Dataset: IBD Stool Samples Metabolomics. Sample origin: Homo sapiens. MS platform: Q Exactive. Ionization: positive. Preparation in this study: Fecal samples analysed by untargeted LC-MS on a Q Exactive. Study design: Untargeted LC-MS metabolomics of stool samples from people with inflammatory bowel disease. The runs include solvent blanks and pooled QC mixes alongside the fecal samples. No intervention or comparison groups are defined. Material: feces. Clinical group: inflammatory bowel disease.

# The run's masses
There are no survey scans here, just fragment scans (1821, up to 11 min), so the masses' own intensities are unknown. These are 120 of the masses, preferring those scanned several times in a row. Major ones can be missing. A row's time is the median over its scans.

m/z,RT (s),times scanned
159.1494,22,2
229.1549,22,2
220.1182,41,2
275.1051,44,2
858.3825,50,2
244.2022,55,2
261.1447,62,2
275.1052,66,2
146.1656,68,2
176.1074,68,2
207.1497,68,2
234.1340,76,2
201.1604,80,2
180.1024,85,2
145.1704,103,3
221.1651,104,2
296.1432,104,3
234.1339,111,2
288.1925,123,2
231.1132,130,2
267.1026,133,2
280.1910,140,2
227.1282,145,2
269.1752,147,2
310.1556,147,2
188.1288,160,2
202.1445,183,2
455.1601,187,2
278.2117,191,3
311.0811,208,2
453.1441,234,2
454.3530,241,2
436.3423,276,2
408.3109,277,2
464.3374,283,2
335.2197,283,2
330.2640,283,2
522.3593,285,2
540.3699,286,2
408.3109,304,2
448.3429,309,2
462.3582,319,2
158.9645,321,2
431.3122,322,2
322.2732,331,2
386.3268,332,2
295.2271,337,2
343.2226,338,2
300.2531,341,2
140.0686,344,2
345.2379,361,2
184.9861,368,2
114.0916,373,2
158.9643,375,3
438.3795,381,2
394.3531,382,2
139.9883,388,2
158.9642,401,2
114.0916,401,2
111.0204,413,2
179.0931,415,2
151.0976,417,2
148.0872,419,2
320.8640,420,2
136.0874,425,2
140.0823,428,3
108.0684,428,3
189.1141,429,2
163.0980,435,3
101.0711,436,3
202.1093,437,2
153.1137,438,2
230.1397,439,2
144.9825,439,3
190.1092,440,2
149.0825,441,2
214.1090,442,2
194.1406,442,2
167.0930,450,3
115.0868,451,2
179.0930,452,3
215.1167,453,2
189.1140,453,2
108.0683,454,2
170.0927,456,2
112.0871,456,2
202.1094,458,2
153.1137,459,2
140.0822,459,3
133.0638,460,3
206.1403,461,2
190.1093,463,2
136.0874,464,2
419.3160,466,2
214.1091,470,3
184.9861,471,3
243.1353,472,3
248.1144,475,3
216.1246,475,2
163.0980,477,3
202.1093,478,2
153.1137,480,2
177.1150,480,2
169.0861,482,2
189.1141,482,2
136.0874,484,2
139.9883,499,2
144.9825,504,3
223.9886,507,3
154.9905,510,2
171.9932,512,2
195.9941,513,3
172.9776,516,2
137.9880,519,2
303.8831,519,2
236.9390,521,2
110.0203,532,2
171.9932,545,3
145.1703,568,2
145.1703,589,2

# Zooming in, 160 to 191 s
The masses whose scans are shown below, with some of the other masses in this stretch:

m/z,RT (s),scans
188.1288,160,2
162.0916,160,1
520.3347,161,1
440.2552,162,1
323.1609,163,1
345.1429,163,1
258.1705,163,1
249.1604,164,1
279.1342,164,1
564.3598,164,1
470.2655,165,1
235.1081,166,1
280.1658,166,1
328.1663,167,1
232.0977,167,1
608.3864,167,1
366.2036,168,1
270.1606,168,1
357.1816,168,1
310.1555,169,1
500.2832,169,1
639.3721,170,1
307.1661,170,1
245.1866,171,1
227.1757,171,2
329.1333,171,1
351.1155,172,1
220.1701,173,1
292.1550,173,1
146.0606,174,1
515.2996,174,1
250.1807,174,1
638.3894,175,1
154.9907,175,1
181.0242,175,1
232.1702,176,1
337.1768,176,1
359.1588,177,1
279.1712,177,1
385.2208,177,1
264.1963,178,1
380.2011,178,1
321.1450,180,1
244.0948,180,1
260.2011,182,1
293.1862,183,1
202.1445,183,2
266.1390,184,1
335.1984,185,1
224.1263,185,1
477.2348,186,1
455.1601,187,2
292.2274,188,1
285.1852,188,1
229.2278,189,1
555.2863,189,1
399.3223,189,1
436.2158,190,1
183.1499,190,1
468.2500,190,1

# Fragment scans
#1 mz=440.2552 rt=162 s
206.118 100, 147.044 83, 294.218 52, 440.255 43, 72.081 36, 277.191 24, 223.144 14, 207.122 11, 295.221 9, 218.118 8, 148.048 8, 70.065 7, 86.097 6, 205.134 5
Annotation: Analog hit: Dicoumaroyl Spermidine | O=C(C=Cc1ccc(O)cc1)NCCCCNCCCNC(=O)C=Cc1ccc(O)cc1 | [M+H]+ | delta +2.0157 | +H2. Ion C25H34N3O4+, neutral C25H33N3O4. Reads as two more hydrogens (a reduced form). The scaffold is a hypothesis.

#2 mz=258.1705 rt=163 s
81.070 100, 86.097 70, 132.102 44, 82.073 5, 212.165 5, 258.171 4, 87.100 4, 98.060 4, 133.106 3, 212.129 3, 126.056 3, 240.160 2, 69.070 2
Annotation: C13H24NO4+; most likely C13H23NO4 as [M+H]+. No structure assigned. Estimated probability 0.99. Likely class: Carboxylic acids and derivatives.
Possible structures for C13H23NO4 [M+H]+ (probability):
CCC(C)C(NC(=O)C1CCC(O)CC1)C(=O)O (in silico) (0.07)
CC(C)CC(NC(=O)C1CCC(O)CC1)C(=O)O (in silico) (0.03)
none of these (0.90)

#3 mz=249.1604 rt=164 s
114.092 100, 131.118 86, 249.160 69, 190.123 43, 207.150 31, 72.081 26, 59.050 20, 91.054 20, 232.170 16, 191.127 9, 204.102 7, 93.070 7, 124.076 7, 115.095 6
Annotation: The ion is C14H21N2O2+. Estimated probability 1.00. Likely class: Benzene and substituted derivatives.

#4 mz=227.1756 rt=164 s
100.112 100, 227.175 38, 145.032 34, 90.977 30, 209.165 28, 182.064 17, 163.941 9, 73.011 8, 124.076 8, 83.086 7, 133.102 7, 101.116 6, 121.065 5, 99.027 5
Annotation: The ion is C12H23N2O2+. Estimated probability 0.92.

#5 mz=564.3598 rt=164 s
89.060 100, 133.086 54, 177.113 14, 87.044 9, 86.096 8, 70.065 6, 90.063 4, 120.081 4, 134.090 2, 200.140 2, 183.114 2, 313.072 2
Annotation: The ion is C24H54NO13+. Estimated probability 1.00. Likely class: Organooxygen compounds.

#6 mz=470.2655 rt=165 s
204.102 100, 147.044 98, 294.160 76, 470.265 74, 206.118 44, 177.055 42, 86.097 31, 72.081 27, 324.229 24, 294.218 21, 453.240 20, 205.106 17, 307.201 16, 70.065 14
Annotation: The ion is C26H36N3O5+. Estimated probability 0.98.

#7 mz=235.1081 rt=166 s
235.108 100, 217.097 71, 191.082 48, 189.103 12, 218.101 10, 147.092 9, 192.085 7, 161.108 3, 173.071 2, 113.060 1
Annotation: The ion is C12H15N2O3+. Estimated probability 1.00.

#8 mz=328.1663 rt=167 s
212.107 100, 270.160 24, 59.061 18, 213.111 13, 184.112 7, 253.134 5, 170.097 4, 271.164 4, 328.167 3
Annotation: Tentative composition C18H22N3O3+. Estimated probability 0.74.

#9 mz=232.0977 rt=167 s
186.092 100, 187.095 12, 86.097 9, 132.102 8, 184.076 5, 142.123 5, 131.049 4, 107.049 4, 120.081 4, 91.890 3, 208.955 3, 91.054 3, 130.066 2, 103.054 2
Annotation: The ion is C13H14NO3+. Estimated probability 0.99.
Possible structures for C13H13NO3 [M+H]+ (probability):
O=C(O)C(Cc1ccccc1)N1CC=CC1=O (in silico) (0.08)
2-(furan-2-ylamino)-3-phenylpropanoic acid, O=C(O)C(Cc1ccccc1)Nc1ccco1 (0.04)
none of these (0.88)

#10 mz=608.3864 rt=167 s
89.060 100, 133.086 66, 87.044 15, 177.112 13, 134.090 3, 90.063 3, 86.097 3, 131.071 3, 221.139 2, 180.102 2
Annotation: Formula C26H54O14, ion [M+NH4]+. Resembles HO-PEG13-OH (OCCOCCOCCOCCOCCOCCOCCOCCOCCOCCOCCOCCOCCO) but not peak for peak; possibly an isomer.

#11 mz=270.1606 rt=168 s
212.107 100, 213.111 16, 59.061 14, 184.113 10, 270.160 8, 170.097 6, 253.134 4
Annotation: The ion is C16H20N3O+. Estimated probability 0.97.

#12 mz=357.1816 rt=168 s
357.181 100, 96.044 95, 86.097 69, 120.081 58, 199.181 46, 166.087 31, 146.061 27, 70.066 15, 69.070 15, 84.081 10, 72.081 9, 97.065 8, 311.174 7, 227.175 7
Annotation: Formula C20H24N2O4 ([M+H]+), rings plus double bonds: 10. No structure assigned.

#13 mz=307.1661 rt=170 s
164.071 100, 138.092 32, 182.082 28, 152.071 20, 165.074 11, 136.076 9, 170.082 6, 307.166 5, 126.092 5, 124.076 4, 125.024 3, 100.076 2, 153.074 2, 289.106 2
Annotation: The ion is C16H23N2O4+. Estimated probability 0.99.

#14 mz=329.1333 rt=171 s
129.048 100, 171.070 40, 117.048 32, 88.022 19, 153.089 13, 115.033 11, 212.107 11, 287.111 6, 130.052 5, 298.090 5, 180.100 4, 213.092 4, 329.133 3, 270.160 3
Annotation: [M+H]+ of C11H20N8S2; best candidate, uncertain: CN=C(NC#N)NCCSCSCCNC(=NC)NC#N. Estimated probability 0.67.
Possible structures for C11H20N8S2 [M+H]+ (probability):
CN=C(NC#N)NCCSCSCCNC(=NC)NC#N (0.67)
none of these (0.33)

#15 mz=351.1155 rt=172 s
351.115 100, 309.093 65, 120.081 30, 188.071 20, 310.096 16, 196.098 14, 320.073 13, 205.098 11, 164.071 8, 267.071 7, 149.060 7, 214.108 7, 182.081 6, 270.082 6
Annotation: Appears at about the same time as scan 14, and together they fit one molecule, C11H20N8S2, as [M+H]+ there and [M+Na]+ here. Mass differences fit CH5N to 320.073. [M+Na]+ of C11H20N8S2; best candidate, uncertain: CN=C(NC#N)NCCSCSCCNC(=NC)NC#N. Another ion of the same compound would help confirm this. Estimated probability 0.58.

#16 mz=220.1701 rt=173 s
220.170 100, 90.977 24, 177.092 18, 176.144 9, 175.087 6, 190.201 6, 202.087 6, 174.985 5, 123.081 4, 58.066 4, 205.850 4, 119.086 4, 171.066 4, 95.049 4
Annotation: By mass alone: 123.081 C8H11O+, 119.086 C9H11+, 95.049 C6H7O+, 58.066 C3H8N+.

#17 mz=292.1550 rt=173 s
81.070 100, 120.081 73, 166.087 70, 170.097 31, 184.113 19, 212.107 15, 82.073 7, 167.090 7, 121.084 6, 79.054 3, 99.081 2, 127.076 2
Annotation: C16H22NO4+; most likely C16H21NO4 as [M+H]+. No structure assigned. Estimated probability 0.99. Likely class: Carboxylic acids and derivatives.
Possible structures for C16H21NO4 [M+H]+ (probability):
O=C(NC(Cc1ccccc1)C(=O)O)C1CCC(O)CC1 (in silico) (0.20)
none of these (0.80)

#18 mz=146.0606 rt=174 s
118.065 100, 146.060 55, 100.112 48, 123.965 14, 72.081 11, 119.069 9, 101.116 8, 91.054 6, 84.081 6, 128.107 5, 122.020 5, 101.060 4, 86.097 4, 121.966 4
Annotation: The ion is C9H8NO+. Estimated probability 1.00.

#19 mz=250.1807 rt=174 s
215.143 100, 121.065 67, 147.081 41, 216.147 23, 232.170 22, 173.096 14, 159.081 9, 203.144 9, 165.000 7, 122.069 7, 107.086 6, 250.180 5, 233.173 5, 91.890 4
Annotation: [M+H]+ of N,N-Didesmethylvenlafaxine (C15H23NO2); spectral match. c1(OC)ccc(C(CN)C2(O)CCCCC2)cc1

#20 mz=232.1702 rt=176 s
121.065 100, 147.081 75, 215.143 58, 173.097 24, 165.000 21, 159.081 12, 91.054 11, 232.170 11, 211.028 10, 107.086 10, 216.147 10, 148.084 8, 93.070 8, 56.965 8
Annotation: The ion is C15H22NO+. Estimated probability 0.98.

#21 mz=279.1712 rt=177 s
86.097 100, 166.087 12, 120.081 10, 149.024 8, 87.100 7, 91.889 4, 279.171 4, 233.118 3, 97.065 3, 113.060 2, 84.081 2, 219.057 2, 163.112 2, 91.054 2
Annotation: [M+H]+, C15H22N2O3, CC(C)CC(N)C(=O)NC(Cc1ccccc1)C(=O)O, H-Leu-Phe-OH [level 2] A positional isomer or stereoisomer could give the same spectrum. (Organic acids and derivatives > Carboxylic acids and derivatives)

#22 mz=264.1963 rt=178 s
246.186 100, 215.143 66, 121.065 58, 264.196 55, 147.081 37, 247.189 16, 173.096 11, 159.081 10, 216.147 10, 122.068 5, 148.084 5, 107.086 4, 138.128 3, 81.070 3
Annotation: Putatively N-Desmethylvenlafaxine (C16H25NO2, [M+H]+): CNCC(c1ccc(OC)cc1)C1(O)CCCCC1

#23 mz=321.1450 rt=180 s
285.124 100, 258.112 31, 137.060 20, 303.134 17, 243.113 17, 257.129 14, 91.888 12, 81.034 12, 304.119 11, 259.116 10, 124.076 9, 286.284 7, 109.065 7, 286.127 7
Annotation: C16H21N2O5+; most likely C16H20N2O5 as [M+H]+. No structure assigned. Estimated probability 0.86.

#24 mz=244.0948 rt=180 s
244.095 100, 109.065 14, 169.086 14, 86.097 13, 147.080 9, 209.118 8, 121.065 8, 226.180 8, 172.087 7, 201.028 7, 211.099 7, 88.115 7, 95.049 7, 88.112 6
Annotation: C12H15NNaO3+; most likely C12H15NO3 as [M+Na]+. No structure assigned.

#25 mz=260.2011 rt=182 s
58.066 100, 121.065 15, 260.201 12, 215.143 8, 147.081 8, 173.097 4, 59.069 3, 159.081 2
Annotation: The ion is C17H26NO+. Estimated probability 0.98.

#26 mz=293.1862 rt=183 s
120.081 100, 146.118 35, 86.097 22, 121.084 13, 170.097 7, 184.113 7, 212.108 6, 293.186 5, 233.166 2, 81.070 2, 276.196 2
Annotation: C16H25N2O3+; most likely C16H24N2O3 as [M+H]+. No structure assigned. Estimated probability 0.96. Likely class: Carboxylic acids and derivatives.
Possible structures for C16H24N2O3 [M+H]+ (probability):
COC(=O)C(CC(C)C)NC(=O)C(N)Cc1ccccc1 (0.46)
COC(=O)C(Cc1ccccc1)NC(=O)C(N)CC(C)C (0.07)
CCC(C)C(NC(=O)C(N)Cc1ccccc1)C(=O)OC (in silico) (0.03)
none of these (0.44)

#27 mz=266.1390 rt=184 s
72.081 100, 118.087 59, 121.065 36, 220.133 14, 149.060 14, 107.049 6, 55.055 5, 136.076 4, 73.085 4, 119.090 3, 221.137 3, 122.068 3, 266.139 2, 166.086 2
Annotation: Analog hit: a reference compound | CC(C)C(NC(=O)CCc1ccccc1)C(=O)O | [M+H]+ | delta +15.9949 | +O. Formula C14H19NO4, [M+H]+. Suggests an extra oxygen (hydroxylated or oxidized form). The scaffold is a hypothesis.

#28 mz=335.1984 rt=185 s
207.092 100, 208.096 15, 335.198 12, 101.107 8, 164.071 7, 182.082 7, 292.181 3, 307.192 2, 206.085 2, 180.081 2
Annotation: C19H23N6+; most likely C19H22N6 as [M+H]+. No structure assigned. Estimated probability 0.98.
Possible structures for C19H22N6 [M+H]+ (probability):
CCCCC(N)=NCc1ccc(-c2ccccc2-c2nn[nH]n2)cc1 (0.29)
CN1CCN(Cc2ccc(-c3ccccc3-c3nn[nH]n3)cc2)CC1 (0.17)
none of these (0.54)

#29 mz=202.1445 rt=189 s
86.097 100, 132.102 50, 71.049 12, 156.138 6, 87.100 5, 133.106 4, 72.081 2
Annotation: C10H20NO3+; most likely C10H19NO3 as [M+H]+. No structure assigned. Estimated probability 1.00. Likely class: Carboxylic acids and derivatives.

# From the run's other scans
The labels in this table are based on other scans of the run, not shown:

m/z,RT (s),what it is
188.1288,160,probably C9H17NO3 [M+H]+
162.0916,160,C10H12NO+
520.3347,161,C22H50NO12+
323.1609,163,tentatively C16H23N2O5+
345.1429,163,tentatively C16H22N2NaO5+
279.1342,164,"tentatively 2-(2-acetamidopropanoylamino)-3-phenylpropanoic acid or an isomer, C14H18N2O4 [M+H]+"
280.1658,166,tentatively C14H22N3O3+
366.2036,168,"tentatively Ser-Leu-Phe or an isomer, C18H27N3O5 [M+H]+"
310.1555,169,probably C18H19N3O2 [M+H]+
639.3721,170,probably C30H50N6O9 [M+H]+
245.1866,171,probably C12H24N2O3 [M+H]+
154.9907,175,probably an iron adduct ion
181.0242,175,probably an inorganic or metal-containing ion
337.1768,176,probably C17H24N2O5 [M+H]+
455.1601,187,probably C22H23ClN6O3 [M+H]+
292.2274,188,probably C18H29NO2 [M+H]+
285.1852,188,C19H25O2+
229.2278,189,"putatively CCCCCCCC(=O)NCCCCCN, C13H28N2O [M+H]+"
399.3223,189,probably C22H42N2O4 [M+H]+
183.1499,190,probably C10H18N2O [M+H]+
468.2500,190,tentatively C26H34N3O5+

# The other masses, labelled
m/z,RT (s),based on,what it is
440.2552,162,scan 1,probably C25H33N3O4 [M+H]+
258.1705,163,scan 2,probably C13H23NO4 [M+H]+
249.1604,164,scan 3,C14H21N2O2+
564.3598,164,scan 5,C24H54NO13+
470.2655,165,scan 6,C26H36N3O5+
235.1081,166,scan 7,C12H15N2O3+
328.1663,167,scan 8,tentatively C18H22N3O3+
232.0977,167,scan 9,C13H14NO3+
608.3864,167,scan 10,"tentatively HO-PEG13-OH or an isomer, C26H54O14 [M+NH4]+, usually a lab contaminant"
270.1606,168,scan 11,C16H20N3O+
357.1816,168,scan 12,probably C20H24N2O4 [M+H]+
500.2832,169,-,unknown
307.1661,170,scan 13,C16H23N2O4+
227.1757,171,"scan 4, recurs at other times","C12H23N2O2+ (perhaps background, or a peak's tail)"
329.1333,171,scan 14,"tentatively CN=C(NC#N)NCCSCSCCNC(=NC)NC#N, C11H20N8S2 [M+H]+"
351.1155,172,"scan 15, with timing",probably [M+Na]+ of the molecule that gives 329.1333 (tentatively CN=C(NC#N)NCCSCSCCNC(=NC)NC#N)
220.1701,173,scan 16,unknown
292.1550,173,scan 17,probably C16H21NO4 [M+H]+
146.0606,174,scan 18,C9H8NO+
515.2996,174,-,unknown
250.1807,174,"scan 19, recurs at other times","putatively N,N-Didesmethylvenlafaxine, C15H23NO2 [M+H]+ (perhaps background, or a peak's tail)"
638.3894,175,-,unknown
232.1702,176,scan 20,C15H22NO+
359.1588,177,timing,probably [M+Na]+ of the molecule that gives 337.1768 (C17H24N2O5)
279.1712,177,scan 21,"putatively H-Leu-Phe-OH or an isomer, C15H22N2O3 [M+H]+"
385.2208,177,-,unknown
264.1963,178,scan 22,"putatively N-Desmethylvenlafaxine, C16H25NO2 [M+H]+"
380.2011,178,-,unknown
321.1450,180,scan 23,probably C16H20N2O5 [M+H]+
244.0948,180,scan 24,probably C12H15NO3 [M+Na]+
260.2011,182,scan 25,C17H26NO+
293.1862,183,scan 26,probably C16H24N2O3 [M+H]+
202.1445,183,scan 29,probably C10H19NO3 [M+H]+
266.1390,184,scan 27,probably C14H19NO4 [M+H]+
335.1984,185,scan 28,probably C19H22N6 [M+H]+
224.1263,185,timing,probably [M+Na]+ of the molecule that gives 202.1445 (C10H19NO3)
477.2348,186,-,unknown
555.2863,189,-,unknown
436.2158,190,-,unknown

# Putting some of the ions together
- At 171 s, 2 masses probably come from one molecule, tentatively CN=C(NC#N)NCCSCSCCNC(=NC)NC#N (C11H20N8S2): 329.1333 [M+H]+ and 351.1155 [M+Na]+.
- At 176 s, 2 masses probably come from one molecule, C17H24N2O5: 337.1768 [M+H]+ and 359.1588 [M+Na]+.
- At 183 s, 2 masses probably come from one molecule, C10H19NO3: 202.1445 [M+H]+ and 224.1263 [M+Na]+.